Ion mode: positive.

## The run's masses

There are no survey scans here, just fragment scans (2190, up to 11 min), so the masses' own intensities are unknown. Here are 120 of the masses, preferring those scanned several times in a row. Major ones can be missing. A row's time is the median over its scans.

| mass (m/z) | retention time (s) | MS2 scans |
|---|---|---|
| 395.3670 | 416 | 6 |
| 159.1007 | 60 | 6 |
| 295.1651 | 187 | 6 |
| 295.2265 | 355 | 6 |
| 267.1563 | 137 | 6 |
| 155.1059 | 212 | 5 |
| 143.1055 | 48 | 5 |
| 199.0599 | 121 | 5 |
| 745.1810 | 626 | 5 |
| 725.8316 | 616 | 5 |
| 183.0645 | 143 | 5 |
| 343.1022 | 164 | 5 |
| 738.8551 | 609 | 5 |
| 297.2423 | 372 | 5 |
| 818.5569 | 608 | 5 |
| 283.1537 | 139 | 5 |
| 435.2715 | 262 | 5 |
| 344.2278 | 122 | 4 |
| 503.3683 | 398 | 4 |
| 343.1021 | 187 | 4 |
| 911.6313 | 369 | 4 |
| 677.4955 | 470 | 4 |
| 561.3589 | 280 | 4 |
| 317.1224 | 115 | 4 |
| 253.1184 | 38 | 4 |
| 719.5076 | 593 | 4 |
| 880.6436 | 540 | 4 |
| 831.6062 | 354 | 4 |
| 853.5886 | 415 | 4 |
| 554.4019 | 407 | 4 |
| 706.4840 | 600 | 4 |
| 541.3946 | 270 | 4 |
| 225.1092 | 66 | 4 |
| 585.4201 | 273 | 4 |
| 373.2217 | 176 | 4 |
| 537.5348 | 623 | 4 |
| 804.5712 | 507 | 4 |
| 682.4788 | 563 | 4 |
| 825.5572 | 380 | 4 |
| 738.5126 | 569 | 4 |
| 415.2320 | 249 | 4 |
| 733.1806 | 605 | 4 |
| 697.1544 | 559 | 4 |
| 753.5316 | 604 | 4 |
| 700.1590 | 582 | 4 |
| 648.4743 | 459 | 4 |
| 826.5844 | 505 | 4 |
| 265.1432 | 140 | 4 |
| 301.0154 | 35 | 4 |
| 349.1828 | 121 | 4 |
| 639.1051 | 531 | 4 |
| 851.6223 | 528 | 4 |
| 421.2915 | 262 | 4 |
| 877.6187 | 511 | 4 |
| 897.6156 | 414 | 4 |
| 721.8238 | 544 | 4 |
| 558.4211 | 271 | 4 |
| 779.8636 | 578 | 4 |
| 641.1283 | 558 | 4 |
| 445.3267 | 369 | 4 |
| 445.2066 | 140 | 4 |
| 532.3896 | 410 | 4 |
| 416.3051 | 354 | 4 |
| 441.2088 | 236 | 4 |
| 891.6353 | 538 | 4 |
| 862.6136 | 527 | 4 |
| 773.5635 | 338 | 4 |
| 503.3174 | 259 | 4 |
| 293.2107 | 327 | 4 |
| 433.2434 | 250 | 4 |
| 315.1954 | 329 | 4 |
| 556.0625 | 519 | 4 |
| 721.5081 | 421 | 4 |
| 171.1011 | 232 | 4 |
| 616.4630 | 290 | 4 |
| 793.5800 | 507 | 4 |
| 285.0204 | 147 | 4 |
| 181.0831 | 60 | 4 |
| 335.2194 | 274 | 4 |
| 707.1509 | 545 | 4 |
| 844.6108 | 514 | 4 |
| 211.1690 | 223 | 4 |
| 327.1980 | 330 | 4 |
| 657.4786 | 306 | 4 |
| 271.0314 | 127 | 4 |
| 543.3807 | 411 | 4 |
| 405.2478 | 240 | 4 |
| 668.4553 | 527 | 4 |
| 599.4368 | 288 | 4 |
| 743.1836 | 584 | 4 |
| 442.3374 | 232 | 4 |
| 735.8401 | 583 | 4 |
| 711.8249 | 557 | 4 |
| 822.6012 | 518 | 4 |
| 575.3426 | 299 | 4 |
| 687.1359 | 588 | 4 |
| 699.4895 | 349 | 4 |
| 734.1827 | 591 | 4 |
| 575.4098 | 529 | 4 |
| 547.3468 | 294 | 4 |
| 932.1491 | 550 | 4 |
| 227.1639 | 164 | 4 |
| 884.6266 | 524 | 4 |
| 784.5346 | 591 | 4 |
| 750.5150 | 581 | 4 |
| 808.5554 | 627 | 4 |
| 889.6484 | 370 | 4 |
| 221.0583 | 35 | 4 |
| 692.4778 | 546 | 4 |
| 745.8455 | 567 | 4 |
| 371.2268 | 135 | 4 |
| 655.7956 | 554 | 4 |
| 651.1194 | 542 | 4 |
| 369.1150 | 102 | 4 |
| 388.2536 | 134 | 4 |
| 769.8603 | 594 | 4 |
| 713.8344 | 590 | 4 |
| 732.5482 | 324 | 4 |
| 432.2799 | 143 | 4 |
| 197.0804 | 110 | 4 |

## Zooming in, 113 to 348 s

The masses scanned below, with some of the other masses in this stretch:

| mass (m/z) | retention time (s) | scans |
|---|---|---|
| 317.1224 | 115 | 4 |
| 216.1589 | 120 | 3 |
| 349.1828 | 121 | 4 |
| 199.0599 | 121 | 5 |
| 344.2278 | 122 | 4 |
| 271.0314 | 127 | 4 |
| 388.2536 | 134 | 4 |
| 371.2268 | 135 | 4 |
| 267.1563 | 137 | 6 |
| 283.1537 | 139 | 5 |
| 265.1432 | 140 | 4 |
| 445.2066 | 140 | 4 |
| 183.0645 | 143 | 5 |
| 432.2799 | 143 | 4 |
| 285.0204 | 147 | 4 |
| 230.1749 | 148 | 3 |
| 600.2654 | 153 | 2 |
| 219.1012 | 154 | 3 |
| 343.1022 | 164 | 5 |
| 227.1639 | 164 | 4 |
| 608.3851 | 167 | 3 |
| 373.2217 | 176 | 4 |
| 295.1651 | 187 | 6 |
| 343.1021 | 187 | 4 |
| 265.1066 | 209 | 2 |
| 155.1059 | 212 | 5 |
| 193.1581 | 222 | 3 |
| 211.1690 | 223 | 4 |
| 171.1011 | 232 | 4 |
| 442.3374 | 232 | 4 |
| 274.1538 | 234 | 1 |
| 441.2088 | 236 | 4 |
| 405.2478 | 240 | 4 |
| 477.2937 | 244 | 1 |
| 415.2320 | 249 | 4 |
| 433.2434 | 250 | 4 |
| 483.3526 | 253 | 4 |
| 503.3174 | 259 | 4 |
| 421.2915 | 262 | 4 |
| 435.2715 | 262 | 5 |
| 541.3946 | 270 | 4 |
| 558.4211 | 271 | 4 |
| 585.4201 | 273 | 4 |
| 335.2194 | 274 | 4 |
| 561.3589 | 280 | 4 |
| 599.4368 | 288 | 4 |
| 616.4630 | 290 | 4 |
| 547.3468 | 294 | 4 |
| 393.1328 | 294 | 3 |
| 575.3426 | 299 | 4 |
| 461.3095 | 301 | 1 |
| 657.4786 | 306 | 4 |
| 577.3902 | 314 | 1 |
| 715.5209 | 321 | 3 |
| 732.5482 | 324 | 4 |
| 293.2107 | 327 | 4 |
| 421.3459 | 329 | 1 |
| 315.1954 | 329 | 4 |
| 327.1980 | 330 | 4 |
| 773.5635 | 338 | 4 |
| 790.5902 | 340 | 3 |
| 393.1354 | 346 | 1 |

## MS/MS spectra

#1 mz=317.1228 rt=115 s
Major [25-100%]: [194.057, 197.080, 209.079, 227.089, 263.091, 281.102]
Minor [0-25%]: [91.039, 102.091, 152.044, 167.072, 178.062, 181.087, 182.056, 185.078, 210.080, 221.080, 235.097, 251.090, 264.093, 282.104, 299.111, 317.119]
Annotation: Ion formula C14H21O8+; adduct and structure open. May be an in-source fragment.
Peak formulas, by exact mass:
  91.039 C3H7O3+
  178.062 C10H10O3+•
  194.057 C10H10O4+•
  197.080 C10H13O4+
  209.079 C11H13O4+
  221.080 C12H13O4+
  235.097 C13H15O4+
  263.091 C14H15O5+ (loss of 3 H2O)
  281.102 C14H17O6+ (loss of 2 H2O)
  299.111 C14H19O7+ (loss of H2O)
  317.119 precursor

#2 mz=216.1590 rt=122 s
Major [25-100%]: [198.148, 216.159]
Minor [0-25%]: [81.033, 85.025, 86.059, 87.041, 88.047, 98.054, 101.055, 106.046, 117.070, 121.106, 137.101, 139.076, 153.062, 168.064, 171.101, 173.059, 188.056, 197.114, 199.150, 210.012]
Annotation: Ion formula C11H22NO3+; adduct and structure open.
Peak formulas, by exact mass:
  81.033 C5H5O+
  86.059 C4H8NO+
  117.070 C9H9+
  139.076 C8H11O2+
  171.101 C9H15O3+ (loss of C2H7N)
  198.148 C11H20NO2+ (loss of H2O)
  216.159 precursor

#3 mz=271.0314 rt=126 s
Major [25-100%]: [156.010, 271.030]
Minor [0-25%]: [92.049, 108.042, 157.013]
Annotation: [M+H]+, C9H10N4O2S2, Cc1nnc(NS(=O)(=O)c2ccc(N)cc2)s1, sulfamethizole [level 2]. (Benzenoids > Benzene and substituted derivatives).
Peak formulas, by exact mass:
  92.049 C6H6N+ (*c1ccc(N)cc1)
  108.042 C4H4N4+•
  156.010 C6H6NO2S+ (*S(=O)(=O)c1ccc(N)cc1)
  271.030 precursor

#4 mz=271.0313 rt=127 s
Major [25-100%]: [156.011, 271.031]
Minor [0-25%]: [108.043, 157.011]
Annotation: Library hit: sulfamethizole; C9H10N4O2S2; [M+H]+; Cc1nnc(NS(=O)(=O)c2ccc(N)cc2)s1. Compound class: Benzene and substituted derivatives.
Peak formulas, by exact mass:
  108.043 C4H4N4+•
  156.011 C6H6NO2S+ (*S(=O)(=O)c1ccc(N)cc1)
  271.031 precursor

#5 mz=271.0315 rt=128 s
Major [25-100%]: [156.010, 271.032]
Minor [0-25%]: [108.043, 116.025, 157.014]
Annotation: Level 2: sulfamethizole | C9H10N4O2S2 | [M+H]+ | Cc1nnc(NS(=O)(=O)c2ccc(N)cc2)s1. Class: Benzenoids / Benzene and substituted derivatives.
Peak formulas, by exact mass:
  108.043 C4H4N4+•
  156.010 C6H6NO2S+ (*S(=O)(=O)c1ccc(N)cc1)
  271.032 precursor

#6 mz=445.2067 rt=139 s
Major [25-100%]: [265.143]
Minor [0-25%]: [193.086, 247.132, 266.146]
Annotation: [M+H]+ of C21H32O10; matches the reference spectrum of CC(C=CC1(O)C2(C)COC1(C)CC(OC1OC(CO)C(O)C(O)C1O)C2)=CC(=O)O. A positional isomer or stereoisomer could give the same spectrum. Class: Prenol lipids.
Peak formulas, by exact mass:
  193.086 C11H13O3+
  247.132 C15H19O3+
  265.143 C15H21O4+

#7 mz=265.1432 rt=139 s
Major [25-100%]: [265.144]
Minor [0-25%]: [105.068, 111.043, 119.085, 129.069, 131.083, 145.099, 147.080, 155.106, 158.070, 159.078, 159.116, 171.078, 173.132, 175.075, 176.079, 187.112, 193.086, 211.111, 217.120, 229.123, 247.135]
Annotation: Ion formula C15H21O4+; adduct and structure open.
Peak formulas, by exact mass:
  111.043 C6H7O2+
  119.085 C9H11+
  129.069 C10H9+
  147.080 C10H11O+
  155.106 C9H15O2+
  159.116 C12H15+
  173.132 C13H17+ (loss of C2H4O4)
  175.075 C11H11O2+ (loss of C4H10O2)
  187.112 C13H15O+ (loss of C2H6O3)
  193.086 C11H13O3+ (loss of C4H8O)
  211.111 C15H15O+ (loss of 3 H2O)
  229.123 C15H17O2+ (loss of 2 H2O)
  265.144 precursor

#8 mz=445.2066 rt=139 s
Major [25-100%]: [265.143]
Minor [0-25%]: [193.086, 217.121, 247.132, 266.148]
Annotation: Level 2: C21H32O10 | [M+H]+ | CC(C=CC1(O)C2(C)COC1(C)CC(OC1OC(CO)C(O)C(O)C1O)C2)=CC(=O)O Stereochemistry is not determined.
Peak formulas, by exact mass:
  193.086 C11H13O3+
  217.121 C14H17O2+
  247.132 C15H19O3+
  265.143 C15H21O4+

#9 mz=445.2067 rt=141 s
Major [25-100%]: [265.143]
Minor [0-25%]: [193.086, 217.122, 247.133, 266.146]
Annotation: C21H32O10, [M+H]+, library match (level 2). SMILES CC(C=CC1(O)C2(C)COC1(C)CC(OC1OC(CO)C(O)C(O)C1O)C2)=CC(=O)O Stereochemistry is not determined. Class: Lipids and lipid-like molecules > Prenol lipids.
Peak formulas, by exact mass:
  193.086 C11H13O3+
  217.122 C14H17O2+
  247.133 C15H19O3+
  265.143 C15H21O4+

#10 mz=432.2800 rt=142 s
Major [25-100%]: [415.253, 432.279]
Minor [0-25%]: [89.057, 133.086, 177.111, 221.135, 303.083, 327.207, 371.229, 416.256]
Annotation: Ion formula C18H42NO10+; adduct and structure open. This ion alone may not settle the call.
Peak formulas, by exact mass:
  133.086 C6H13O3+
  177.111 C8H17O4+
  415.253 C18H39O10+ (loss of NH3)
  432.279 precursor

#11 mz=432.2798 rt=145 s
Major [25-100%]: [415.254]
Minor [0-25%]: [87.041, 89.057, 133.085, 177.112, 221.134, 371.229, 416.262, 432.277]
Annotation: Ion formula C18H42NO10+; adduct and structure open. This ion alone may not settle the call.
Peak formulas, by exact mass:
  133.085 C6H13O3+
  177.112 C8H17O4+
  371.229 C16H35O9+ (loss of C2H7NO)
  415.254 C18H39O10+ (loss of NH3)
  432.277 precursor

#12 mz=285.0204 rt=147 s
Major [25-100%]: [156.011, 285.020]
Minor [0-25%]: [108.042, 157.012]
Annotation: Best structure, with high confidence: Sulfachloropyridazine, Nc1ccc(S(=O)(=O)Nc2ccc(Cl)nn2)cc1 (C10H9ClN4O2S, [M+H]+). Likely class: Benzene and substituted derivatives.
Peak formulas, by exact mass:
  108.042 C4H4N4+•
  156.011 C6H6NO2S+ (*S(=O)(=O)c1ccc(N)cc1)
  285.020 precursor
Possible structures for C10H9ClN4O2S [M+H]+ (probability):
  0.91 Sulfachloropyridazine, Nc1ccc(S(=O)(=O)Nc2ccc(Cl)nn2)cc1
  0.04 Sulfaclozine, Nc1ccc(S(=O)(=O)Nc2cncc(Cl)n2)cc1
  0.05 other

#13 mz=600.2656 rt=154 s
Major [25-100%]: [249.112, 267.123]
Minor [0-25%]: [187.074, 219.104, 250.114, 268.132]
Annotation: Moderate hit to Lyoniresinol 9'-glucoside, COc1cc(C2c3c(cc(OC)c(O)c3OC)CC(CO)C2COC2OC(CO)C(O)C(O)C2O)cc(OC)c1O; C28H38O13 as [M+NH4]+. The formula is firmer than the structure. Ambiguous: COc1cc(C2c3cc(OC)c(OC4OC(CO)C(O)C(O)C4O)c(OC)c3CC(CO)C2CO)cc(OC)c1O fits too. (Lignans, neolignans and related compounds > Lignan glycosides).
Peak formulas, by exact mass:
  187.074 C12H11O2+
  249.112 C14H17O4+
  267.123 C14H19O5+

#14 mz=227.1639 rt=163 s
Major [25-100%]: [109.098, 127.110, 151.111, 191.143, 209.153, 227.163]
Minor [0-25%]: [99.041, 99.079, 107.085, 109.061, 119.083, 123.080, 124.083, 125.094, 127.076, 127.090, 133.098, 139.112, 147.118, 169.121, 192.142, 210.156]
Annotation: Likely formula C13H22O3 ([M+H]+, ion C13H23O3+).
Peak formulas, by exact mass:
  107.085 C8H11+
  123.080 C8H11O+
  139.112 C9H15O+ (loss of C4H8O2)
  151.111 C10H15O+ (loss of C3H8O2)
  169.121 C10H17O2+ (loss of C3H6O)
  191.143 C13H19O+ (loss of 2 H2O)
  209.153 C13H21O2+ (loss of H2O)
  227.163 precursor

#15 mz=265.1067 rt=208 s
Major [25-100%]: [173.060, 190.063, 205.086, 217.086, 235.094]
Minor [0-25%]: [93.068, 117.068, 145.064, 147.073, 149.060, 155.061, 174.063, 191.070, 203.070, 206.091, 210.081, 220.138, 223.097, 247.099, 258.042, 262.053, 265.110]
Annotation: Ion formula C14H17O5+; adduct and structure open.
Peak formulas, by exact mass:
  145.064 C10H9O+
  149.060 C9H9O2+
  173.060 C11H9O2+ (loss of C3H8O3)
  190.063 C11H10O3+•
  191.070 C11H11O3+ (loss of C3H6O2)
  203.070 C12H11O3+ (loss of C2H6O2)
  205.086 C12H13O3+ (loss of C2H4O2)
  217.086 C13H13O3+ (loss of CH4O2)
  223.097 C12H15O4+ (loss of C2H2O)

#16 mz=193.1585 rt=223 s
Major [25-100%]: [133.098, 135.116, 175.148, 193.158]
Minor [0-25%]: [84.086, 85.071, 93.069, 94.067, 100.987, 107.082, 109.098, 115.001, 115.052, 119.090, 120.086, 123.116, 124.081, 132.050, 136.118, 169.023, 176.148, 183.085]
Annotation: Ion formula C13H21O+; adduct and structure open.
Peak formulas, by exact mass:
  93.069 C7H9+
  123.116 C9H15+ (loss of C4H6O)
  135.116 C10H15+ (loss of C3H6O)
  175.148 C13H19+ (loss of H2O)
  193.158 precursor
Possible structures for C13H20O [M+H]+ (probability):
  0.44 Ionone, CC(=O)C=CC1C(C)=CCCC1(C)C
  0.05 1-(3-methyl-6-prop-1-en-2-ylcyclohex-2-en-1-yl)propan-2-one, C=C(C)C1CCC(C)=CC1CC(C)=O
  0.51 other

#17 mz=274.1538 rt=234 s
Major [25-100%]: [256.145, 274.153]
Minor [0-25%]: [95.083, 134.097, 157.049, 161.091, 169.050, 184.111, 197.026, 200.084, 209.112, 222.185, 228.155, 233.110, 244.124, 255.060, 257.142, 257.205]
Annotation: Candidate ion formulas, none certain: C15H20N3O2+, score 0.24.

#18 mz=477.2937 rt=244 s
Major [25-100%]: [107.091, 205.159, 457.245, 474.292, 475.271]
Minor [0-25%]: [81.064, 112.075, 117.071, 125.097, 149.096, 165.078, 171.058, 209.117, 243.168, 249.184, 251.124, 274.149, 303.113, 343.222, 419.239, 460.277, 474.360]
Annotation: Small ions: 149.096 C10H13O+.

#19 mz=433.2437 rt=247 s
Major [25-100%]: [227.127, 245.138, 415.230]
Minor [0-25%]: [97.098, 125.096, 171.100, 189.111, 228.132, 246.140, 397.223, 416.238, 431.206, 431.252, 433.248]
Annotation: Ion formula probably C21H37O9+.
Peak formulas, by exact mass:
  125.096 C8H13O+
  171.100 C9H15O3+
  189.111 C9H17O4+
  227.127 C12H19O4+
  245.138 C12H21O5+
  397.223 C21H33O7+ (loss of 2 H2O)
  415.230 C21H35O8+ (loss of H2O)

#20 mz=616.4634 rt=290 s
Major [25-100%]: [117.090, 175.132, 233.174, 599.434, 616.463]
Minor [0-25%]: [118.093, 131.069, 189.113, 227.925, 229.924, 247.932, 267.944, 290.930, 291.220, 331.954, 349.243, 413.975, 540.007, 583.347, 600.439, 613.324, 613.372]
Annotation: Ion formula C30H66NO11+; adduct and structure open. Likely class: Organooxygen compounds.
Peak formulas, by exact mass:
  117.090 C6H13O2+
  131.069 C6H11O3+
  175.132 C9H19O3+
  233.174 C12H25O4+
  291.220 C18H29NO2+•
  599.434 C30H63O11+ (loss of NH3)
  616.463 precursor

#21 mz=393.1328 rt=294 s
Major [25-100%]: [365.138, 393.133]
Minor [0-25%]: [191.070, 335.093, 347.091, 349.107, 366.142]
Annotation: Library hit: Tephrosin; C23H22O7; [M+H-H2O]+; COc1cc2c(cc1OC)C1(O)C(=O)c3ccc4c(c3OC1CO2)C=CC(C)(C)O4. The isomer [IIN-based: Match] (C=C(C)C1Cc2c(ccc3c2OC2COc4cc(OC)c(OC)cc4C2(O)C3=O)O1) fits about as well.
Peak formulas, by exact mass:
  191.070 C11H11O3+
  347.091 C21H15O5+ (loss of C2H6O)
  349.107 C21H17O5+ (loss of C2H4O)
  365.138 C22H21O5+ (loss of CO)
  393.133 precursor

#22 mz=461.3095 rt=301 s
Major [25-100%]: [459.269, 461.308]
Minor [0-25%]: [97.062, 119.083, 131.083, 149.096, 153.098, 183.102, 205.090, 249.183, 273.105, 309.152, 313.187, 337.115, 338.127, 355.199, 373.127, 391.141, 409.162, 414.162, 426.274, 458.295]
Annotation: Small ions: 149.096 C10H13O+.

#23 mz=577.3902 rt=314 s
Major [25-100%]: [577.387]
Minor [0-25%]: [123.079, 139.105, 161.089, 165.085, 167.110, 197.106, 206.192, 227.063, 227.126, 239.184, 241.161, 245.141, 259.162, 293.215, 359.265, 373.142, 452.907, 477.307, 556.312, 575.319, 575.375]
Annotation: Not annotated.

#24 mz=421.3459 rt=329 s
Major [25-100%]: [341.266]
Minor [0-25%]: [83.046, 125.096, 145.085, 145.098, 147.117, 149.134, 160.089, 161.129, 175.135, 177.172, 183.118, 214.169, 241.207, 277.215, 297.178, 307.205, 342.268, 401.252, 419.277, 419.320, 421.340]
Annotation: Small ions: 147.117 C11H15+, 125.096 C8H13O+.

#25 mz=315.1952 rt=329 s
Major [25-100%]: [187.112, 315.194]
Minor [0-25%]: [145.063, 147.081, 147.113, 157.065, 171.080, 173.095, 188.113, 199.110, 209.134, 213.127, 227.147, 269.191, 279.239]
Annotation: 1,4a-dimethyl-9-oxo-7-propan-2-yl-3,4,10,10a-tetrahydro-2H-phenanthrene-1-carboxylic acid, C20H26O3, [M+H]+, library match (level 2). SMILES C1CCC(C)(C(=O)O)C2CC(=O)c3cc(C(C)C)ccc3C12C Stereochemistry is not determined. Compound class: Prenol lipids.
Peak formulas, by exact mass:
  147.081 C10H11O+
  157.065 C11H9O+
  171.080 C12H11O+
  173.095 C12H13O+
  187.112 C13H15O+
  213.127 C15H17O+
  315.194 precursor

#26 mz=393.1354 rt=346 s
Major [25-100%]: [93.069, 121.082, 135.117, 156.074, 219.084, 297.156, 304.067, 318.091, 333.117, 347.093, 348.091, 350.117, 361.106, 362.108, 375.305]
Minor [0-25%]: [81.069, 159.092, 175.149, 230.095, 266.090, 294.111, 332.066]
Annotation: Mass differences fit C2H6O to 347.093. Small ions: 135.117 C10H15+, 93.069 C7H9+.

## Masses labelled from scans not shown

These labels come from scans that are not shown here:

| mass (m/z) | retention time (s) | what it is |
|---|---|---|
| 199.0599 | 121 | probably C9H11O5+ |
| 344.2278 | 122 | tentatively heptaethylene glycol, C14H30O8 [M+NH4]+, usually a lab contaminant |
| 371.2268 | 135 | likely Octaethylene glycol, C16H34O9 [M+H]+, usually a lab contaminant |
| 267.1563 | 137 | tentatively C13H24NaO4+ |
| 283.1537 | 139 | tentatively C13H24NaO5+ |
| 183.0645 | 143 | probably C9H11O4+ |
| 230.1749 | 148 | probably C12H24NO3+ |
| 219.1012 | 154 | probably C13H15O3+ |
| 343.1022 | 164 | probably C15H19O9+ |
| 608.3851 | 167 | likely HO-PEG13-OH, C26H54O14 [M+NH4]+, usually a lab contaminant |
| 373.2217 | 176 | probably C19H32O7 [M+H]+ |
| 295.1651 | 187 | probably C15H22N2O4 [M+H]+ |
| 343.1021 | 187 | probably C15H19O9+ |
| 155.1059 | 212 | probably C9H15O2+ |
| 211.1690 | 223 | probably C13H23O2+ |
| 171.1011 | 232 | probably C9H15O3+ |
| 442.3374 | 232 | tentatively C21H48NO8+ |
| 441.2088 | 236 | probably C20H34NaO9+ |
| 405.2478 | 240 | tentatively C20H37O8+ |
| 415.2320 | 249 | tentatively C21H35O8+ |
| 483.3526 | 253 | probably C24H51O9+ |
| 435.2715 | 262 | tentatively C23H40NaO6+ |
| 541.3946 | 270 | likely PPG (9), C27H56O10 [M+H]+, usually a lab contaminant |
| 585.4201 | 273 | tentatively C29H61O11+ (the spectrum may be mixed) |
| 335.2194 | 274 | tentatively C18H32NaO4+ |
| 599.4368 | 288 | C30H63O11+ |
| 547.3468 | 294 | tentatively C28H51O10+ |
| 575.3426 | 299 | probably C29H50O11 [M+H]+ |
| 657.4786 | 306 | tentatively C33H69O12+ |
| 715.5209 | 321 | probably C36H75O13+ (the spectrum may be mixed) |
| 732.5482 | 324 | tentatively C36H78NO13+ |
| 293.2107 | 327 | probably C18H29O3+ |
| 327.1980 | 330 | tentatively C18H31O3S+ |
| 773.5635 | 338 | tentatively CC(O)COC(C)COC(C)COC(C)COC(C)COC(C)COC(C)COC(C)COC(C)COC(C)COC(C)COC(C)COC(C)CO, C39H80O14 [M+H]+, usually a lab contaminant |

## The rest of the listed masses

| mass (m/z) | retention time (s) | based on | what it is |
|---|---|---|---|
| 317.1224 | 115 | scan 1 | C14H21O8+ |
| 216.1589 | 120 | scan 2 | C11H22NO3+ |
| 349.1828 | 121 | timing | probably [M+Na]+ of the molecule that gives 344.2278 (tentatively heptaethylene glycol), usually a lab contaminant |
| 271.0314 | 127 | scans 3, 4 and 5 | putatively sulfamethizole, C9H10N4O2S2 [M+H]+, often an added standard |
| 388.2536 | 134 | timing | probably [M+NH4]+ of the molecule that gives 371.2268 (likely Octaethylene glycol), usually a lab contaminant |
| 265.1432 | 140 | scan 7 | C15H21O4+ |
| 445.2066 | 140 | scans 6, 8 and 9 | putatively CC(C=CC1(O)C2(C)COC1(C)CC(OC1OC(CO)C(O)C(O)C1O)C2)=CC(=O)O or an isomer, C21H32O10 [M+H]+ |
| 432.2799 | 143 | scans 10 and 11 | probably C18H42NO10+ |
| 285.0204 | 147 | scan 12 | Sulfachloropyridazine, C10H9ClN4O2S [M+H]+, often an added standard |
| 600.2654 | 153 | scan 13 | tentatively Lyoniresinol 9'-glucoside or an isomer, C28H38O13 [M+NH4]+ |
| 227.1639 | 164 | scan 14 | probably C13H22O3 [M+H]+ |
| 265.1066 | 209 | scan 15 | C14H17O5+ |
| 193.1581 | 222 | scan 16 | C13H21O+ |
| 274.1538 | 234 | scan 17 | unknown |
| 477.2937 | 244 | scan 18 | unknown |
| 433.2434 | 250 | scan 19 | tentatively C21H37O9+ |
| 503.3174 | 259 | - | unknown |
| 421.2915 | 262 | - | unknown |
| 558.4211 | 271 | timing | probably [M+NH4]+ of the molecule that gives 541.3946 (likely PPG (9)), usually a lab contaminant |
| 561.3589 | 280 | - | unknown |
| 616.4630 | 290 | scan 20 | C30H66NO11+ |
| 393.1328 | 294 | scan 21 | putatively Tephrosin or an isomer, C23H22O7 [M+H-H2O]+ |
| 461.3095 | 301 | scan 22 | unknown |
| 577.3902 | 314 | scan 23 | unknown |
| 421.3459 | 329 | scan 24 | unknown |
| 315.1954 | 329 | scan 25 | putatively 1,4a-dimethyl-9-oxo-7-propan-2-yl-3,4,10,10a-tetrahydro-2H-phenanthrene-1-carboxylic acid, C20H26O3 [M+H]+ |
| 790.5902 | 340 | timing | probably [M+NH4]+ of the molecule that gives 773.5635 (C39H80O14), usually a lab contaminant |
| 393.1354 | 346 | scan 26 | unknown |

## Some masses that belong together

- At 122 s, 2 masses probably come from one molecule, tentatively heptaethylene glycol (C14H30O8), usually a lab contaminant: 344.2278 [M+NH4]+ and 349.1828 [M+Na]+.
- At 135 s, 2 masses probably come from one molecule, likely Octaethylene glycol (C16H34O9), usually a lab contaminant: 371.2268 [M+H]+ and 388.2536 [M+NH4]+.
- At 270 s, 2 masses probably come from one molecule, likely PPG (9) (C27H56O10), usually a lab contaminant: 541.3946 [M+H]+ and 558.4211 [M+NH4]+.
- At 338 s, 2 masses probably come from one molecule, tentatively CC(O)COC(C)COC(C)COC(C)COC(C)COC(C)COC(C)COC(C)COC(C)COC(C)COC(C)COC(C)COC(C)CO (C39H80O14), usually a lab contaminant: 773.5635 [M+H]+ and 790.5902 [M+NH4]+.